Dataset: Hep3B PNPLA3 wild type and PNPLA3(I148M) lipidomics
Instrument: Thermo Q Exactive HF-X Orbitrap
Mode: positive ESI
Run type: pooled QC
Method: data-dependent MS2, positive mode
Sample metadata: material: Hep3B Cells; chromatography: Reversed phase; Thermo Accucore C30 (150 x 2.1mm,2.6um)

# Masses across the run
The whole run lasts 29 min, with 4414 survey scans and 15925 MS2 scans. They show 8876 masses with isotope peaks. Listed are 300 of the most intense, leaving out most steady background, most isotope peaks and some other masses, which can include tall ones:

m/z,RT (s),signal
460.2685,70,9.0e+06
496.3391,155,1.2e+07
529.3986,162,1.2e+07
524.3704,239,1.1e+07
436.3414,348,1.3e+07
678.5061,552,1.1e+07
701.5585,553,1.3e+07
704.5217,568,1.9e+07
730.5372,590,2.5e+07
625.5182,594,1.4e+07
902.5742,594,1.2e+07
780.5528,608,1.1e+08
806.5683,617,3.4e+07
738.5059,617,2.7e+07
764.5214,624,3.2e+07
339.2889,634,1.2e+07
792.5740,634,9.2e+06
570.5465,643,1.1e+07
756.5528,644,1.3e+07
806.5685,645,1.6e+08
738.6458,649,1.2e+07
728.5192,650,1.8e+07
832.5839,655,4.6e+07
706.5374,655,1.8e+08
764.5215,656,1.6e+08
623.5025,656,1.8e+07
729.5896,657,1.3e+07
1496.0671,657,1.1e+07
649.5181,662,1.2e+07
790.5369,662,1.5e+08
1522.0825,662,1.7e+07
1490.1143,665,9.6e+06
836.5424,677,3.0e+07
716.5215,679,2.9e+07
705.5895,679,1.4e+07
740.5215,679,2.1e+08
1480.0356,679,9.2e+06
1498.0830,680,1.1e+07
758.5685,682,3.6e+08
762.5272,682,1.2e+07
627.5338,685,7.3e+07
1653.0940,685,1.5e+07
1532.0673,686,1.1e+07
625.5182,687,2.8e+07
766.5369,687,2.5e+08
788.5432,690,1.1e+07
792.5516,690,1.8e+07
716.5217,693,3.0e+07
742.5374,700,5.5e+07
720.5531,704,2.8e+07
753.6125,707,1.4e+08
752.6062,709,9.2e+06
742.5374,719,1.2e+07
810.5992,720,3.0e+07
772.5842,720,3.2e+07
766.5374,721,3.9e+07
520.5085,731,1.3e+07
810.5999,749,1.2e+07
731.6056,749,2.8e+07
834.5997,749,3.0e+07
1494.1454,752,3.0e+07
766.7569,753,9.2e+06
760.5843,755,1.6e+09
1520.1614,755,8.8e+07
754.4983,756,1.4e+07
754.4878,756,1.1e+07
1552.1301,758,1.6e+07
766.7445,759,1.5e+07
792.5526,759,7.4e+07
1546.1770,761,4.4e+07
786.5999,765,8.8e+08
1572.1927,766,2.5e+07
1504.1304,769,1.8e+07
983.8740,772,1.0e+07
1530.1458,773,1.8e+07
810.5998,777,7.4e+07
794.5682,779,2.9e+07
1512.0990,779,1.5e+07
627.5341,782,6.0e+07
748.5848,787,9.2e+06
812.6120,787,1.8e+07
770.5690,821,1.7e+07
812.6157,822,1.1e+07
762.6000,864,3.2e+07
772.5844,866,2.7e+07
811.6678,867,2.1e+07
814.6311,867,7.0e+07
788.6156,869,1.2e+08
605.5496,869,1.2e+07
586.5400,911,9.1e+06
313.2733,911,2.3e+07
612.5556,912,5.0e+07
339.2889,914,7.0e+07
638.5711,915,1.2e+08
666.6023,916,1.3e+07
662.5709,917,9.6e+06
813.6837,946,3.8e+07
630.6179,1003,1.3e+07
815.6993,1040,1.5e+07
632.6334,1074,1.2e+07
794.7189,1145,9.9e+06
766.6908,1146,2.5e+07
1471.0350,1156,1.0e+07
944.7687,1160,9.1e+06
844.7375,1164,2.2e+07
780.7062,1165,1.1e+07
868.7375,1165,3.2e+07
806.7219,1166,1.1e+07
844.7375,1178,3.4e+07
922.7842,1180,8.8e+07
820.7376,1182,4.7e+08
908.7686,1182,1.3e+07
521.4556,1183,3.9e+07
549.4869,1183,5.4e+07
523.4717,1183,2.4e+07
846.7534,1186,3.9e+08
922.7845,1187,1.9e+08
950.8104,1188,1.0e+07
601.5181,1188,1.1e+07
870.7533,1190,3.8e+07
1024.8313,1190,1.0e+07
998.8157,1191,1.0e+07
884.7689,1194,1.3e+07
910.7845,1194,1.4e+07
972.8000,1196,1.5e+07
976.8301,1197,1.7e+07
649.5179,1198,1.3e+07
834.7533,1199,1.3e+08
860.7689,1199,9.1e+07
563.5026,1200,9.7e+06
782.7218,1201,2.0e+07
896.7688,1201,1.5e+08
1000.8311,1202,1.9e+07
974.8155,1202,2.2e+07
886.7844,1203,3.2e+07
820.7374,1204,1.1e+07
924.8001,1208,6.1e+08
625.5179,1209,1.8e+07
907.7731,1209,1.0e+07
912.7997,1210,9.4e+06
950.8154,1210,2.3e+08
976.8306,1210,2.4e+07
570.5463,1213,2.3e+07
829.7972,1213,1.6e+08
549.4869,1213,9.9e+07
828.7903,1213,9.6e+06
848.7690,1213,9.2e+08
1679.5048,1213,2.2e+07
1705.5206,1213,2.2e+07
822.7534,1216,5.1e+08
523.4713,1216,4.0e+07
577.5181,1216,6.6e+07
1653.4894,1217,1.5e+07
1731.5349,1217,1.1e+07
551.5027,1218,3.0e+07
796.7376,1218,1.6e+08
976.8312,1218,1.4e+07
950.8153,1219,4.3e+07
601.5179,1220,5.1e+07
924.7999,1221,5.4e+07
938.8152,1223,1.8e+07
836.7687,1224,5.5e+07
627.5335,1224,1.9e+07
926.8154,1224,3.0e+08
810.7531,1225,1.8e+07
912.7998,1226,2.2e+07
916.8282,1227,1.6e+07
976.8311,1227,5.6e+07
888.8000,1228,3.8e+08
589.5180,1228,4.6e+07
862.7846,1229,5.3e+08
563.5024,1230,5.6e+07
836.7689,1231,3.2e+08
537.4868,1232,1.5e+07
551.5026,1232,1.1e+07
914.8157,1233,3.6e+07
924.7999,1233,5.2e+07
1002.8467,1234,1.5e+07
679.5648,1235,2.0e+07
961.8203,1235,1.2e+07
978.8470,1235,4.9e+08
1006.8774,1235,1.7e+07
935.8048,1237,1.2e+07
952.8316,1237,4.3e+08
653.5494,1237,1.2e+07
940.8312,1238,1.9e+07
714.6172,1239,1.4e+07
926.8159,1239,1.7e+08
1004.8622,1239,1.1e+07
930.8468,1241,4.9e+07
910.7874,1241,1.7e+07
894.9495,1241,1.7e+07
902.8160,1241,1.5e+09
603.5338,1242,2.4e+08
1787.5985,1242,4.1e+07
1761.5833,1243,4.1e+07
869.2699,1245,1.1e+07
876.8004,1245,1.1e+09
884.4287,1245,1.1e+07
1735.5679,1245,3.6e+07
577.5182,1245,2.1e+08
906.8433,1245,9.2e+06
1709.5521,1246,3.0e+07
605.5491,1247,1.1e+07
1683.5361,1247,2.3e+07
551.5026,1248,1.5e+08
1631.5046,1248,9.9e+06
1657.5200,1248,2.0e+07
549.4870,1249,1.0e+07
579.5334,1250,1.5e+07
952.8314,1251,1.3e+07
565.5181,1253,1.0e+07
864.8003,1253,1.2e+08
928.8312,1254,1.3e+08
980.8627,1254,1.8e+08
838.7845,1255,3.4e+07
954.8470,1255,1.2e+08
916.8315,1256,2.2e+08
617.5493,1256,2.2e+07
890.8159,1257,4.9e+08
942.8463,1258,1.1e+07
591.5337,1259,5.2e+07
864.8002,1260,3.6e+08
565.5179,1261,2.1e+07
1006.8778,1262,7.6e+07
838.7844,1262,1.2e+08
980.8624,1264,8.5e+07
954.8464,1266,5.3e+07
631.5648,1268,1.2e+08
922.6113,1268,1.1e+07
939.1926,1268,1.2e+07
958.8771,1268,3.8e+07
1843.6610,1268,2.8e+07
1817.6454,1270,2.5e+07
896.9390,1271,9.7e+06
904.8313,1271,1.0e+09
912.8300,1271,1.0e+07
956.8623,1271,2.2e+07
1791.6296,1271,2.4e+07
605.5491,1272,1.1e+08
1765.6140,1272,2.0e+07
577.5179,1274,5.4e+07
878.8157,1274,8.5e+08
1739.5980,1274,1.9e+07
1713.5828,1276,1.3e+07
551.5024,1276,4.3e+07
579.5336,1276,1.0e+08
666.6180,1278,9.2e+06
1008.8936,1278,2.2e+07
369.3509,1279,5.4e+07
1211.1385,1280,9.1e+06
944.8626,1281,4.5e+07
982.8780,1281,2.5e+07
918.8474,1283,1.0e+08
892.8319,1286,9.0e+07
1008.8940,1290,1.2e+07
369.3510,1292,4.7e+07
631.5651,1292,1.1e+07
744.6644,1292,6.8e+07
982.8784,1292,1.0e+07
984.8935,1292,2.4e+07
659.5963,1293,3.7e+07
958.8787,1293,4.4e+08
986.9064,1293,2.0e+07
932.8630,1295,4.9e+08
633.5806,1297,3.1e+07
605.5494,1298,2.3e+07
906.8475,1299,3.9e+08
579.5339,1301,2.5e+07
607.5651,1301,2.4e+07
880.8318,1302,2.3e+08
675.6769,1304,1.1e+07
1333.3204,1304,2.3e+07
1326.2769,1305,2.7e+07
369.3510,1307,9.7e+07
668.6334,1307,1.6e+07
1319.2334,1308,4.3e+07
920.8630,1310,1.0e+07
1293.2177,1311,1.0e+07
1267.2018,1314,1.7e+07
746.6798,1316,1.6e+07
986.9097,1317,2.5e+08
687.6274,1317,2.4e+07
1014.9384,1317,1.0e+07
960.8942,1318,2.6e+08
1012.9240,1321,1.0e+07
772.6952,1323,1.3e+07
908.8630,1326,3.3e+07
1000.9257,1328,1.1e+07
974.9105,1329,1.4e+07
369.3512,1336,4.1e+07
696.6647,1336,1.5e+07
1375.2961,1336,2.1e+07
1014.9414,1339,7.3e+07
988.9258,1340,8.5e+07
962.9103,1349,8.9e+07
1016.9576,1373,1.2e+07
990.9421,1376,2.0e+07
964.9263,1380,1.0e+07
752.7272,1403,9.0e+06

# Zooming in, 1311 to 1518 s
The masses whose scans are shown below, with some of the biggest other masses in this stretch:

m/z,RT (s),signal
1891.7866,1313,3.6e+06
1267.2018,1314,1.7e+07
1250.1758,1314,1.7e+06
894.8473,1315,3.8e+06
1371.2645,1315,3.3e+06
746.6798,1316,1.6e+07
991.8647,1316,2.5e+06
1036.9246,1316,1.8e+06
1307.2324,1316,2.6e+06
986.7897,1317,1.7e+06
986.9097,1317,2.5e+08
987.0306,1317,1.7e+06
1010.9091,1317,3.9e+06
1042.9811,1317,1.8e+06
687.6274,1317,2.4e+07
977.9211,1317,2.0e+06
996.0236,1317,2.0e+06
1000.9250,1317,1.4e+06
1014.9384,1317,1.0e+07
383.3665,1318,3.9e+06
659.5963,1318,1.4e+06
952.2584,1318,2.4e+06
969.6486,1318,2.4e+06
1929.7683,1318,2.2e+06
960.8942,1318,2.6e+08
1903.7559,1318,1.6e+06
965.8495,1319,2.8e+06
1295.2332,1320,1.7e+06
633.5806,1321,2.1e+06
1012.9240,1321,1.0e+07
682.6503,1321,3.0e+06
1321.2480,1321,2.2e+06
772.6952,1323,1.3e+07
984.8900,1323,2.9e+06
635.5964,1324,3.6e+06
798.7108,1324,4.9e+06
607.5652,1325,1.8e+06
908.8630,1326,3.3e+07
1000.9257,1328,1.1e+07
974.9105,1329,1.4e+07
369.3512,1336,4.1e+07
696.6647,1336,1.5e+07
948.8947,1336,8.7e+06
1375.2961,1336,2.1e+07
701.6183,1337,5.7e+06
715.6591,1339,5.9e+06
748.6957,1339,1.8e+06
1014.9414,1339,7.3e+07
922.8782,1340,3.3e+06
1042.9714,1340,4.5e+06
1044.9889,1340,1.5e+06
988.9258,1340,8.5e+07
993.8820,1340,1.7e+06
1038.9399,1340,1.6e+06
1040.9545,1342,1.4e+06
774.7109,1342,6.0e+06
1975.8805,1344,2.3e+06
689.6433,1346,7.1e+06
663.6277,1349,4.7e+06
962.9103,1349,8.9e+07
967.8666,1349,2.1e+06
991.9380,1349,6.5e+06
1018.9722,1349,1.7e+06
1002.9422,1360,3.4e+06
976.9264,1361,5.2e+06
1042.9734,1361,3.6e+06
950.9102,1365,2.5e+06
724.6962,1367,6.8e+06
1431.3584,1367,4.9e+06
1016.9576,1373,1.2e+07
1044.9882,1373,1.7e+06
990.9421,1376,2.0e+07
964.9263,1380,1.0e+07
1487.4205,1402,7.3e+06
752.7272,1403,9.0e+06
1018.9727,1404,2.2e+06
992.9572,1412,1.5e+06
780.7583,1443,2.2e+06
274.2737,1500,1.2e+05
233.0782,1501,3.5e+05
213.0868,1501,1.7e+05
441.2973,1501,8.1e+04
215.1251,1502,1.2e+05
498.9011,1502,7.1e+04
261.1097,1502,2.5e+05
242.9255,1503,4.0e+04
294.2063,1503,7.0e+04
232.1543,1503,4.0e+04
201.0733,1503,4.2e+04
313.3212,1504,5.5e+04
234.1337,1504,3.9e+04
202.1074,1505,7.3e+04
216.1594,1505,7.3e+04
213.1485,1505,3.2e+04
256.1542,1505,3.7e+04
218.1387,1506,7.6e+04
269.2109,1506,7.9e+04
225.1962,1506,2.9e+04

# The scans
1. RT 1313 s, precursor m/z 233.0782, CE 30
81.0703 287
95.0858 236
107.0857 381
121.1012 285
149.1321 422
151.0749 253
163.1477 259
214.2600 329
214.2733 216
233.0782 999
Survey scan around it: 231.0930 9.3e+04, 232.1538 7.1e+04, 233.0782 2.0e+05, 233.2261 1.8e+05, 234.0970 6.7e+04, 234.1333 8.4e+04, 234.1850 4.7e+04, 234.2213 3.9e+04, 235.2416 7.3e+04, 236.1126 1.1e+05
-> Ion formula probably C11H14NaO4+. This spectrum alone may not be enough to confirm it.
Peak formulas, by exact mass: 233.0782 precursor; 151.0749 C9H11O2+; 121.1012 C9H13+; 107.0857 C8H11+; 95.0858 C7H11+; 81.0703 C6H9+

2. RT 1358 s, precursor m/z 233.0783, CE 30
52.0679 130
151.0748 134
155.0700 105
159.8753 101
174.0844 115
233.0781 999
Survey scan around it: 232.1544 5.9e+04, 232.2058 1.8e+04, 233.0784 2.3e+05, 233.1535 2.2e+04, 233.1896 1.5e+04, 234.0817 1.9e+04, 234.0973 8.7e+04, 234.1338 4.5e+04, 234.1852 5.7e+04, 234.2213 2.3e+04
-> The ion is C11H14NaO4+. This ion alone may not settle the call.

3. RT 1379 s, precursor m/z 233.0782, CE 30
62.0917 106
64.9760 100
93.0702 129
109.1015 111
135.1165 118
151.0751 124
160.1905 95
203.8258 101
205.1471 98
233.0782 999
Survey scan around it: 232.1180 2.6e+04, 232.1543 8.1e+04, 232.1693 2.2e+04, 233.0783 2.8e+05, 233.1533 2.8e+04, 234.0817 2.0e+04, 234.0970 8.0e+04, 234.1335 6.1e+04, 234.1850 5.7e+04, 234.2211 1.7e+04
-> The ion is C11H14NaO4+. This ion alone may not settle the call.

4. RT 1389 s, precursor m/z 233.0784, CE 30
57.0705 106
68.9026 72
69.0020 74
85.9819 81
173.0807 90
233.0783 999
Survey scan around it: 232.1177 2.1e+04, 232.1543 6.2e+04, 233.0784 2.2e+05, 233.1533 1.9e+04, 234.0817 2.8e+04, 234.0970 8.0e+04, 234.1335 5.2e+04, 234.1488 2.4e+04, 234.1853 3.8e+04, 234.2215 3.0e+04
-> The ion is C11H14NaO4+. This ion alone may not settle the call.

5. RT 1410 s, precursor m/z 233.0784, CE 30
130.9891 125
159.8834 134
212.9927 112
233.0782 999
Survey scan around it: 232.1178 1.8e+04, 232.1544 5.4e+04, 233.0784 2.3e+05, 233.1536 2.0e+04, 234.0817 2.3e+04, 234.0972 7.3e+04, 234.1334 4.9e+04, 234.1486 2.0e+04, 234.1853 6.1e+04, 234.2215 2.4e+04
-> The ion is C11H14NaO4+. This ion alone may not settle the call.

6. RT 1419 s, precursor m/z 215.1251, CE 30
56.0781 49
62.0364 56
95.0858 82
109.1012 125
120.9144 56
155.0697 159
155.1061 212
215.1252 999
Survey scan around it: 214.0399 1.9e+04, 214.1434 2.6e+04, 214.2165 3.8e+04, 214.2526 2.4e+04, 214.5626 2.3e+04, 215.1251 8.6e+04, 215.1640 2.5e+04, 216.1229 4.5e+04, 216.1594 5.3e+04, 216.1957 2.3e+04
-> Formula: undetermined. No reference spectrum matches.

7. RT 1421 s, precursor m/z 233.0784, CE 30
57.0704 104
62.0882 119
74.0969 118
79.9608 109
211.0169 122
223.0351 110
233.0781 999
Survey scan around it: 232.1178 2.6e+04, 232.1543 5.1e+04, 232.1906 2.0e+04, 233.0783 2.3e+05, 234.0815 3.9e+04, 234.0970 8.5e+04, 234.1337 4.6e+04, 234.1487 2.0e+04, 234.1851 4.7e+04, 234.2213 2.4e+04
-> The ion is C11H14NaO4+. This ion alone may not settle the call.

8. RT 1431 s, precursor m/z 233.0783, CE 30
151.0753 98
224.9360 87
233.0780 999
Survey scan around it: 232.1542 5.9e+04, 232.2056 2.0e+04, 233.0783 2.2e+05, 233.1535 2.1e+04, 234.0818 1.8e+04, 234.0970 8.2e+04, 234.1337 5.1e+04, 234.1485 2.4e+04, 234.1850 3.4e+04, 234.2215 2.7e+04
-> [M+Na]+ of C11H14O4; best candidate, uncertain: 2-(2-Hydroxyethoxy)ethyl benzoate, O=C(OCCOCCO)c1ccccc1. Class: Benzene and substituted derivatives. This ion alone may not settle the call.
Peak formulas, by exact mass: 233.0780 precursor; 151.0753 C9H11O2+

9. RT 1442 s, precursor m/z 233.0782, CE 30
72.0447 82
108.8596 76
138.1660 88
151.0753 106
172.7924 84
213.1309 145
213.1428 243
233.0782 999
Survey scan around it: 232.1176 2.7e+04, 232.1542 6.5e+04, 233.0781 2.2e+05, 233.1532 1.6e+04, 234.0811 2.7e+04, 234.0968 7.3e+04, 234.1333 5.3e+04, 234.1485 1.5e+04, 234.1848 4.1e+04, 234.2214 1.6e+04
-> The ion is C11H14NaO4+. This ion alone may not settle the call.

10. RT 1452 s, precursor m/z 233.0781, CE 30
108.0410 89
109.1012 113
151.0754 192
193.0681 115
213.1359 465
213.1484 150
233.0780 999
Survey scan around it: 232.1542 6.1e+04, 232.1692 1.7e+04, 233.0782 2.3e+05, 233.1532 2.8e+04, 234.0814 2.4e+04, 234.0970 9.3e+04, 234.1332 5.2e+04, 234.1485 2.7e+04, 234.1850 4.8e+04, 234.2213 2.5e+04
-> The ion is C11H14NaO4+. This ion alone may not settle the call.

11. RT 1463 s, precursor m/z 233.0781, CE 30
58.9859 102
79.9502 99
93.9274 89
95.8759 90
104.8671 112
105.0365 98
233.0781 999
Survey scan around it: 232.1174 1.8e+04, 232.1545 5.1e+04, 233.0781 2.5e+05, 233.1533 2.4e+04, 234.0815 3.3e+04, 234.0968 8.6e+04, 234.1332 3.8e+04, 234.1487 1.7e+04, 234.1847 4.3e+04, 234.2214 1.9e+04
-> The ion is C11H14NaO4+. This ion alone may not settle the call.

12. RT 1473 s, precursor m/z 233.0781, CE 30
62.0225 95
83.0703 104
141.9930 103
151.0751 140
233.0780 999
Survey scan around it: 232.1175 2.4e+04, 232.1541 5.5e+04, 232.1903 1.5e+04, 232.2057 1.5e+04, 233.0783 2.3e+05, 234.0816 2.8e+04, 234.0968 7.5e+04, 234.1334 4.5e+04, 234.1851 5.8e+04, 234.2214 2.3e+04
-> The ion is C11H14NaO4+. This ion alone may not settle the call.

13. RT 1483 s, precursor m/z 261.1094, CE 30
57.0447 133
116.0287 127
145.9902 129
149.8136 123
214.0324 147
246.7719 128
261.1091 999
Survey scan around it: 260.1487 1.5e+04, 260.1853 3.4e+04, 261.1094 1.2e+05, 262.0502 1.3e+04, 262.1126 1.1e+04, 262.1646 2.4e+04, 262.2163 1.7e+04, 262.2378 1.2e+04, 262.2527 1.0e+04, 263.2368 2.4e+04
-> The ion is C13H18NaO4+. This ion alone may not settle the call.

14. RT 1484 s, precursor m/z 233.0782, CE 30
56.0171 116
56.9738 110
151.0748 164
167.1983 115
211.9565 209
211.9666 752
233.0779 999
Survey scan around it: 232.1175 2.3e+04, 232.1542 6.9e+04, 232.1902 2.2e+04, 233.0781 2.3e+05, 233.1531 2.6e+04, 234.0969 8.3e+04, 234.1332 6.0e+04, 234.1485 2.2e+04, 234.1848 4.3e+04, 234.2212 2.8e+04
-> The ion is C11H14NaO4+. This ion alone may not settle the call.

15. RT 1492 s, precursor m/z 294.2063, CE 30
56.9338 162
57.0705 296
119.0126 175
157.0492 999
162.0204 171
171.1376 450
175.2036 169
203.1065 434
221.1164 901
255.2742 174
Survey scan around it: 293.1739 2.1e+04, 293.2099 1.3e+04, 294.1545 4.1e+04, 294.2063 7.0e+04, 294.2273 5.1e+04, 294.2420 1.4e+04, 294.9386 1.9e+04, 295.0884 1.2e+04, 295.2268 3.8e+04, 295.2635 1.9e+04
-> Ion formula probably C17H28NO3+. Some main peaks are unassigned, so the spectrum may be mixed. The spectrum may be mixed.

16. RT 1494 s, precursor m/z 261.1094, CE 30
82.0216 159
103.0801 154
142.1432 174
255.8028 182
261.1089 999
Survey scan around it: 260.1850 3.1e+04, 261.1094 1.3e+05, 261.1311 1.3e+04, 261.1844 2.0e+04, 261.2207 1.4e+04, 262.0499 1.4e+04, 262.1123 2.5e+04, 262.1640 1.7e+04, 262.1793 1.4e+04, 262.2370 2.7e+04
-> The ion is C13H18NaO4+. This ion alone may not settle the call.

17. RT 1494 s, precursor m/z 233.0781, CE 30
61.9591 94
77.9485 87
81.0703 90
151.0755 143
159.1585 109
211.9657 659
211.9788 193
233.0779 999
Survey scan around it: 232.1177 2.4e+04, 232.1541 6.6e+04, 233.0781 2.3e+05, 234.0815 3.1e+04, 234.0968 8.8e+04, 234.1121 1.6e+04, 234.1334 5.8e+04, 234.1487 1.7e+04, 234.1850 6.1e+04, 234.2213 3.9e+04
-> The ion is C11H14NaO4+. This ion alone may not settle the call.

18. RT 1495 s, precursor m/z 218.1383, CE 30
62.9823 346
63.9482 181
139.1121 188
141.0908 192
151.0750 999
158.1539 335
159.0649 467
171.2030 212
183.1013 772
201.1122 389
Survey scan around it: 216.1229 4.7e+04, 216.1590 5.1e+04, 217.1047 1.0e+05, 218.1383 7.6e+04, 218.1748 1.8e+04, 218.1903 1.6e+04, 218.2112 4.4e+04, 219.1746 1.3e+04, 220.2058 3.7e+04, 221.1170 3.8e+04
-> The ion is C10H20NO4+.
Peak formulas, by exact mass: 201.1122 C10H17O4+; 183.1013 C10H15O3+; 159.0649 C7H11O4+; 151.0750 C9H11O2+; 141.0908 C8H13O2+; 139.1121 C9H15O+

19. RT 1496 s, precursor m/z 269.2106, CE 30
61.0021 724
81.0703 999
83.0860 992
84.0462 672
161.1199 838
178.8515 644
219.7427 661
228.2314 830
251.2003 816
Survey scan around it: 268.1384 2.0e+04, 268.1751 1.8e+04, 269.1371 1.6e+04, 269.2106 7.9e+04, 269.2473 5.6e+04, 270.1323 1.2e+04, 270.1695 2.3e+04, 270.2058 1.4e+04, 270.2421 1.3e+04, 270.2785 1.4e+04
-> Ion formula probably C16H29O3+.

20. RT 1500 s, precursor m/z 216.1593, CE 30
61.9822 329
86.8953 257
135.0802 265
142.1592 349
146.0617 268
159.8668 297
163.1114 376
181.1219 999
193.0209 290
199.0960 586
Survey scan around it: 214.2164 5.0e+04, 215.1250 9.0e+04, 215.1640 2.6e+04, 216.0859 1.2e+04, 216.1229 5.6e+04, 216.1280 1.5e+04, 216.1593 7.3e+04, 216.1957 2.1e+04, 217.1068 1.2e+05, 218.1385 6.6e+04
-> Ion formula probably C11H22NO3+. The spectrum may be mixed.

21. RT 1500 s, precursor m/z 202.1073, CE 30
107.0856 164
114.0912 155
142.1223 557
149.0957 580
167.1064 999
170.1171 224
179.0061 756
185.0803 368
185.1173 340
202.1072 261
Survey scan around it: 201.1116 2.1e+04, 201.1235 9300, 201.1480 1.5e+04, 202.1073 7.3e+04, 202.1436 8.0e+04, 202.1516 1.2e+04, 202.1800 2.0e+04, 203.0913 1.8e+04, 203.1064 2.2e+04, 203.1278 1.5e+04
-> Ion formula probably C9H16NO4+. This spectrum alone may not be enough to confirm it. The spectrum may be mixed.

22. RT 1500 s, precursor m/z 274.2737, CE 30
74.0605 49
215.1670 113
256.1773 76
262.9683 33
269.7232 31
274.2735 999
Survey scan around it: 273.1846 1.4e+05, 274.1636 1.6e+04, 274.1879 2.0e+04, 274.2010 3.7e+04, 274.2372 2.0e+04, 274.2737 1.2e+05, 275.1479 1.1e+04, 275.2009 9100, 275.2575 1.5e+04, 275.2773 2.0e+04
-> Ion formula probably C16H36NO2+. A better scan would help confirm this.

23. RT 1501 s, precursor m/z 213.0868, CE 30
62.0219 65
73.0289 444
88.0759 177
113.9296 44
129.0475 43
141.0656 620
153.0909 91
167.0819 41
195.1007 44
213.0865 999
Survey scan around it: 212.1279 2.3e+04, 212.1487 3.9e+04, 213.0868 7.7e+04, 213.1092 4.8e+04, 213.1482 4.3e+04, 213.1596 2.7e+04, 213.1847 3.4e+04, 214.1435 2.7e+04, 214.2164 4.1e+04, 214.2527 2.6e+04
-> Formula: undetermined. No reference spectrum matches. The spectrum may be mixed.

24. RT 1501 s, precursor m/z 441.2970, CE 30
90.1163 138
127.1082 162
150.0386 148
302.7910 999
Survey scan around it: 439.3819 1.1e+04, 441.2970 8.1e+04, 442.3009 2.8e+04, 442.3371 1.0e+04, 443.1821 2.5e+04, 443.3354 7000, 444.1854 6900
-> Ion formula probably C26H42NaO4+. This ion alone may not settle the call. Some main peaks are unassigned, so the spectrum may be mixed.

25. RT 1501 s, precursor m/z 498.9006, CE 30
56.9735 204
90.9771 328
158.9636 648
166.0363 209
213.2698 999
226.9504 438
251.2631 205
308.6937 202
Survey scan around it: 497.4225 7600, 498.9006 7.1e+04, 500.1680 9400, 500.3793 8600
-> Likely salt cluster ion.

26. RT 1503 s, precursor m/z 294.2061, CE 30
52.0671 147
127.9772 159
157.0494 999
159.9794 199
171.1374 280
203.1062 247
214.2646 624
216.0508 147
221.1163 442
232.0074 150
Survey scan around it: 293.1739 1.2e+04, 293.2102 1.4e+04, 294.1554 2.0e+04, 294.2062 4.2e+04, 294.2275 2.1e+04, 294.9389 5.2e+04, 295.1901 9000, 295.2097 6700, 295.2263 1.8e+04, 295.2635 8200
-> Ion formula probably C17H28NO3+. This spectrum alone may not be enough to confirm it. Some main peaks are unassigned, so the spectrum may be mixed. The spectrum may be mixed.

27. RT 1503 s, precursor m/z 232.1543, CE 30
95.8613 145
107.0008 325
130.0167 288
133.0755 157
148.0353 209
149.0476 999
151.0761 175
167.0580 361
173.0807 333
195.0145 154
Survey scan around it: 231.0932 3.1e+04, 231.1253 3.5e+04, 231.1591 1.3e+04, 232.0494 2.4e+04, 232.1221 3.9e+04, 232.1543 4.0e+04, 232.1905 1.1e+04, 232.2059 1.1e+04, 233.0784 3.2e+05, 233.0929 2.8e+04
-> Mass differences fit C3H9N to 173.0807. Formula: undetermined. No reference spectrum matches. The spectrum may be mixed.

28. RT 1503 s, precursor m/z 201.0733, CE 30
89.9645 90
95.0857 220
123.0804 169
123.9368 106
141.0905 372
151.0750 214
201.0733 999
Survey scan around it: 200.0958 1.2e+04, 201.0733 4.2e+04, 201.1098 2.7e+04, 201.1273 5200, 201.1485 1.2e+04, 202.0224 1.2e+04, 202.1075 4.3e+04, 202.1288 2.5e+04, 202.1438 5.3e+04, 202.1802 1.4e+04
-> Formula: undetermined. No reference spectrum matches. The spectrum may be mixed.

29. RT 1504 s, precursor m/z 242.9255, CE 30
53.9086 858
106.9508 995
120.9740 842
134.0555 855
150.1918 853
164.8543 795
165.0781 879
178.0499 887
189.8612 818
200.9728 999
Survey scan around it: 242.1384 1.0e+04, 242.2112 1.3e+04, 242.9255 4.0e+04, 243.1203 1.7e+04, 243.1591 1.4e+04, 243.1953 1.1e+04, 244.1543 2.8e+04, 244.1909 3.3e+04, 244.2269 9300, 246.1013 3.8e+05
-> Likely inorganic or metal-containing ion. The spectrum may be mixed.

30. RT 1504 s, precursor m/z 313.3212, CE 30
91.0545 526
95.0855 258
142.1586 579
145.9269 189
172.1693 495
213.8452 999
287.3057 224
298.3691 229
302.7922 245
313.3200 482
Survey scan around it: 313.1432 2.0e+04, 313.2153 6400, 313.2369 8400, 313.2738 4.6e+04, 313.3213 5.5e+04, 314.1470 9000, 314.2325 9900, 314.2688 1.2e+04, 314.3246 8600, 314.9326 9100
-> Ion C19H41N2O+, likely [M+H]+ of C19H40N2O; structure open. Class: Carboxylic acids and derivatives. A better scan would help confirm this. The spectrum may be mixed.
Peak formulas, by exact mass: 313.3200 precursor; 287.3057 C17H39N2O+; 172.1693 C10H22NO+; 142.1586 C9H20N+; 95.0855 C7H11+; 91.0545 C7H7+

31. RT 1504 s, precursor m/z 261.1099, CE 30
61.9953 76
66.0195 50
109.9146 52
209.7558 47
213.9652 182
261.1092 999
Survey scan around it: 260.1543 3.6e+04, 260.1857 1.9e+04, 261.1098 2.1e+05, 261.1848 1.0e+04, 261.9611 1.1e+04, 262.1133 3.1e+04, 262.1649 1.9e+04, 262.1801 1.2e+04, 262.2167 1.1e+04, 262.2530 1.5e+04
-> The ion is C13H18NaO4+. This ion alone may not settle the call.

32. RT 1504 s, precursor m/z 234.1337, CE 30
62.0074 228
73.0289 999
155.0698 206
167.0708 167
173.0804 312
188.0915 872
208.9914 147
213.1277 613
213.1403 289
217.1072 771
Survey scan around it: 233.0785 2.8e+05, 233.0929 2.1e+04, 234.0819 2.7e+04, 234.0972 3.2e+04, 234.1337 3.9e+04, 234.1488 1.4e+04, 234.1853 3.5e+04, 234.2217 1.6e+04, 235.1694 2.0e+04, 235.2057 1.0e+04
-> The ion is C10H20NO5+.
Peak formulas, by exact mass: 217.1072 C10H17O5+; 188.0915 C8H14NO4+; 173.0804 C8H13O4+; 167.0708 C9H11O3+; 155.0698 C8H11O3+; 73.0289 C3H5O2+

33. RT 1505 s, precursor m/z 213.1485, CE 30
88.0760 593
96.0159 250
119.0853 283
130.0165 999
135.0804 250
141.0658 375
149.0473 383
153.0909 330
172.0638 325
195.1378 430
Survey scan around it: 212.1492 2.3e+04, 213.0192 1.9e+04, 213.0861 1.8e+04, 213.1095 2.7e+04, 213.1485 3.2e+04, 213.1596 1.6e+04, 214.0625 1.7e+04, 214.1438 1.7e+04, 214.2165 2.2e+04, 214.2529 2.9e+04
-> Ion formula probably C12H21O3+. This spectrum alone may not be enough to confirm it. The spectrum may be mixed.

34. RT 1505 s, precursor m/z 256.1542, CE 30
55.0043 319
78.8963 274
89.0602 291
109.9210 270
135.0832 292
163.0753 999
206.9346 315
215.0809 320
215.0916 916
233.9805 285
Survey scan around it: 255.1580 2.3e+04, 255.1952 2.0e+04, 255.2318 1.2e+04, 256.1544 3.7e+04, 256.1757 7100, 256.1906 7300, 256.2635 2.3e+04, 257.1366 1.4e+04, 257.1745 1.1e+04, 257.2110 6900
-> The ion is C13H22NO4+. This ion alone may not settle the call. Some main peaks are unassigned, so the spectrum may be mixed. The spectrum may be mixed.

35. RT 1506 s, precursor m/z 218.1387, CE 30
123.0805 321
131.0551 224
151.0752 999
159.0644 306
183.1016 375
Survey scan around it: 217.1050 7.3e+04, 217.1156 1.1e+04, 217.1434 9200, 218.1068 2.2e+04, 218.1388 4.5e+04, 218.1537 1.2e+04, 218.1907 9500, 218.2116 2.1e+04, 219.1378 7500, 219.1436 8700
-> Ion formula probably C10H20NO4+. The spectrum may be mixed.
Peak formulas, by exact mass: 183.1016 C10H15O3+; 151.0752 C9H11O2+; 123.0805 C8H11O+

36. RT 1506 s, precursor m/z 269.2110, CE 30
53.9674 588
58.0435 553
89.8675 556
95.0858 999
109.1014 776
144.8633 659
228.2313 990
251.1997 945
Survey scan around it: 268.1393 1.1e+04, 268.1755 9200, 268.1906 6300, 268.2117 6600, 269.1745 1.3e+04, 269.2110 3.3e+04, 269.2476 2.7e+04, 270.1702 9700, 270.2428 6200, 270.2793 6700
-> Ion formula probably C16H29O3+. A better scan would help confirm this. Some main peaks are unassigned, so the spectrum may be mixed. The spectrum may be mixed.

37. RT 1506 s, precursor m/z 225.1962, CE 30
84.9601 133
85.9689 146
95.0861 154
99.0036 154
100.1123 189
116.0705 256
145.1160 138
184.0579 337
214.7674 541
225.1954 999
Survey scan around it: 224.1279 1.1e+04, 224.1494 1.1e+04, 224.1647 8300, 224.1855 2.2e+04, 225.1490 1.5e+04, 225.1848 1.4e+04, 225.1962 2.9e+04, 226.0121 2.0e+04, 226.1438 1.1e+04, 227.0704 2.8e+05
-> Formula: undetermined. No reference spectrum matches. The spectrum may be mixed.

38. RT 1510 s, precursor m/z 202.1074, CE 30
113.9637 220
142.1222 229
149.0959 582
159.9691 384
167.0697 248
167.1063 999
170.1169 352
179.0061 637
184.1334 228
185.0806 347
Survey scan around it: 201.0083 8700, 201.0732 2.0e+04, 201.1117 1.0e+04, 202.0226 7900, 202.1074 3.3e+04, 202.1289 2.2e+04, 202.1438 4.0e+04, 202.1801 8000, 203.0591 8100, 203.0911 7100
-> Mass differences fit NH3 to 185.0806. Formula: undetermined. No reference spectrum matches. The spectrum may be mixed.

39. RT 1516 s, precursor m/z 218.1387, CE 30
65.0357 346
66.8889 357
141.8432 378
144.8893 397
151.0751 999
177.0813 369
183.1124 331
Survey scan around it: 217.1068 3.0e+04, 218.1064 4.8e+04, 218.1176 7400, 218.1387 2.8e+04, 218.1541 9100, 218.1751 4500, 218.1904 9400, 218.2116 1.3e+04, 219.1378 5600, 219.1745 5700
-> Ion formula probably C10H20NO4+. A better scan would help confirm this. The spectrum may be mixed.

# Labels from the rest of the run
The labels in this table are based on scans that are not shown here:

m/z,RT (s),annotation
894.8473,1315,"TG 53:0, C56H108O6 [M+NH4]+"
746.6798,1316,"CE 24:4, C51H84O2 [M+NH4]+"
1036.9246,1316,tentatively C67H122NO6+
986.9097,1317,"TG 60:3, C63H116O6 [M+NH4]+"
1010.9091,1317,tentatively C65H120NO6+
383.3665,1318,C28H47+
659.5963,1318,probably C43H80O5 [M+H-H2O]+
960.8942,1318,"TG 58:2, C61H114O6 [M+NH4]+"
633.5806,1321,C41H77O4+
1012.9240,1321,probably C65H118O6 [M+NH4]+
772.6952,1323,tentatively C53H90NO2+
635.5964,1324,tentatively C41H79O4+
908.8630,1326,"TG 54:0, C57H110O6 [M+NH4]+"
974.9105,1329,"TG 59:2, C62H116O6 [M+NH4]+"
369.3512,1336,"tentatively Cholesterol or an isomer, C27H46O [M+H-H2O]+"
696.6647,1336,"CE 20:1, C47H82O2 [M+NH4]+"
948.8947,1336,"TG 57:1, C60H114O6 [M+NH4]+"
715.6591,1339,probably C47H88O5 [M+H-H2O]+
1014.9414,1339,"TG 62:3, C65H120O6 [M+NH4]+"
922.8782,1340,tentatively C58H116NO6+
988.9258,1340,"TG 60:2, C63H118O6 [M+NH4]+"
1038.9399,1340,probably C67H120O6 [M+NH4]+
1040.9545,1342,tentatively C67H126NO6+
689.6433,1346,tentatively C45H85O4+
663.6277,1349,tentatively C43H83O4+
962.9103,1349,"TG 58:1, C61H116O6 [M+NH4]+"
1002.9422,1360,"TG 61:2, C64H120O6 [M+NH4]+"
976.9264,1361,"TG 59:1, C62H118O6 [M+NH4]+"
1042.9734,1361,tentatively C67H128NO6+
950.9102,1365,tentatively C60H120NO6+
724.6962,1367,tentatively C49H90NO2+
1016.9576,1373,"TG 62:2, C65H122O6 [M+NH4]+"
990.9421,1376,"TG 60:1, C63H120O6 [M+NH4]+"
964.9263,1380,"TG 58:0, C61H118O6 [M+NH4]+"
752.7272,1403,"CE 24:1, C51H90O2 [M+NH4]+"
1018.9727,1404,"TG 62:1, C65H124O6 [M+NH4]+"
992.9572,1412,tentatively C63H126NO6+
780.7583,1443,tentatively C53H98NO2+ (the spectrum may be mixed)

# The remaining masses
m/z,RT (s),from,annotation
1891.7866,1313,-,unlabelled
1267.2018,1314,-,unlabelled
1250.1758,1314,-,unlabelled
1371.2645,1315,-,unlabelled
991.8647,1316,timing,probably [M+Na]+ of the molecule that gives 986.9097 (TG 60:3)
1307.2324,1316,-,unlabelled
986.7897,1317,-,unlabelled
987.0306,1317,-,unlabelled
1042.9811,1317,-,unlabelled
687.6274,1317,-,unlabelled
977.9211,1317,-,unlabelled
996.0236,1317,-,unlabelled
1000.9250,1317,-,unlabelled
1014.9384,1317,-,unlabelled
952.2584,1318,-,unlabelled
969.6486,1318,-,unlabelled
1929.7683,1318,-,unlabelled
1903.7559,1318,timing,probably [2M+NH4]+ of the molecule that gives 960.8942 (TG 58:2)
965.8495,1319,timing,probably [M+Na]+ of the molecule that gives 960.8942 (TG 58:2)
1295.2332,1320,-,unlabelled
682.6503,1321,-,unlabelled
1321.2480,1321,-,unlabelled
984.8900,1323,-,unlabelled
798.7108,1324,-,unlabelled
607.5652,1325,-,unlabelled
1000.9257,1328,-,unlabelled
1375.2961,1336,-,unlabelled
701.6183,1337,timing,probably [M+Na]+ of the molecule that gives 696.6647 (CE 20:1)
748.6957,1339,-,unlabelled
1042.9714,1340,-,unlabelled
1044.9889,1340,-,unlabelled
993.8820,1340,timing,probably [M+Na]+ of the molecule that gives 988.9258 (TG 60:2)
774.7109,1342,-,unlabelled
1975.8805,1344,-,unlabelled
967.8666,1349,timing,probably [M+Na]+ of the molecule that gives 962.9103 (TG 58:1)
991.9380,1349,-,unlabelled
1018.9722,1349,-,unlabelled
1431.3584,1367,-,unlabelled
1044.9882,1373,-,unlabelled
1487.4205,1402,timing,probably [2M+NH4]+ of the molecule that gives 752.7272 (CE 24:1)
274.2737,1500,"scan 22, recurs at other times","tentatively C16H36NO2+ (perhaps background, or a peak's tail)"
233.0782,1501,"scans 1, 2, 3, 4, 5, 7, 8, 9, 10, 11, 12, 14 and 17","tentatively 2-(2-Hydroxyethoxy)ethyl benzoate, C11H14O4 [M+Na]+, usually a lab contaminant"
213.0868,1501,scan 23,unlabelled
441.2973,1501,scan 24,tentatively C26H42NaO4+ (the spectrum may be mixed)
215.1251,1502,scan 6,unlabelled
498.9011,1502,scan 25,probably a salt cluster ion
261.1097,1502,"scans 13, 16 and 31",probably C13H18NaO4+
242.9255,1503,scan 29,probably an inorganic or metal-containing ion
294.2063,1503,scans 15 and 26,tentatively C17H28NO3+ (the spectrum may be mixed)
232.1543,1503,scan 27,unlabelled
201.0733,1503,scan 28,unlabelled
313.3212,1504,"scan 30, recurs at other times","probably C19H40N2O [M+H]+ (the spectrum may be mixed) (perhaps background, or a peak's tail)"
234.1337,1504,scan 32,C10H20NO5+
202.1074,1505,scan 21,tentatively C9H16NO4+ (the spectrum may be mixed)
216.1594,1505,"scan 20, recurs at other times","tentatively C11H22NO3+ (the spectrum may be mixed) (perhaps background, or a peak's tail)"
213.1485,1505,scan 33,tentatively C12H21O3+ (the spectrum may be mixed)
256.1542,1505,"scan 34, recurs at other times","probably C13H22NO4+ (the spectrum may be mixed) (perhaps background, or a peak's tail)"
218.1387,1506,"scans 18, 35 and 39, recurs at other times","C10H20NO4+ (perhaps background, or a peak's tail)"
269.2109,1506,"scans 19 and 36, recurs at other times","tentatively C16H29O3+ (perhaps background, or a peak's tail)"
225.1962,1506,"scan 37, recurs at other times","unlabelled (perhaps background, or a peak's tail)"

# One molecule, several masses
- At 1317 s, 2 masses probably come from one molecule, TG 60:3 (C63H116O6): 986.9097 [M+NH4]+ and 991.8647 [M+Na]+.
- At 1318 s, 3 masses probably come from one molecule, TG 58:2 (C61H114O6): 960.8942 [M+NH4]+, 965.8495 [M+Na]+ and 1903.7559 [2M+NH4]+.
- At 1336 s, 2 masses probably come from one molecule, CE 20:1 (C47H82O2): 696.6647 [M+NH4]+ and 701.6183 [M+Na]+.
- At 1340 s, 2 masses probably come from one molecule, TG 60:2 (C63H118O6): 988.9258 [M+NH4]+ and 993.8820 [M+Na]+.
- At 1349 s, 2 masses probably come from one molecule, TG 58:1 (C61H116O6): 962.9103 [M+NH4]+ and 967.8666 [M+Na]+.
- At 1403 s, 2 masses probably come from one molecule, CE 24:1 (C51H90O2): 752.7272 [M+NH4]+ and 1487.4205 [2M+NH4]+.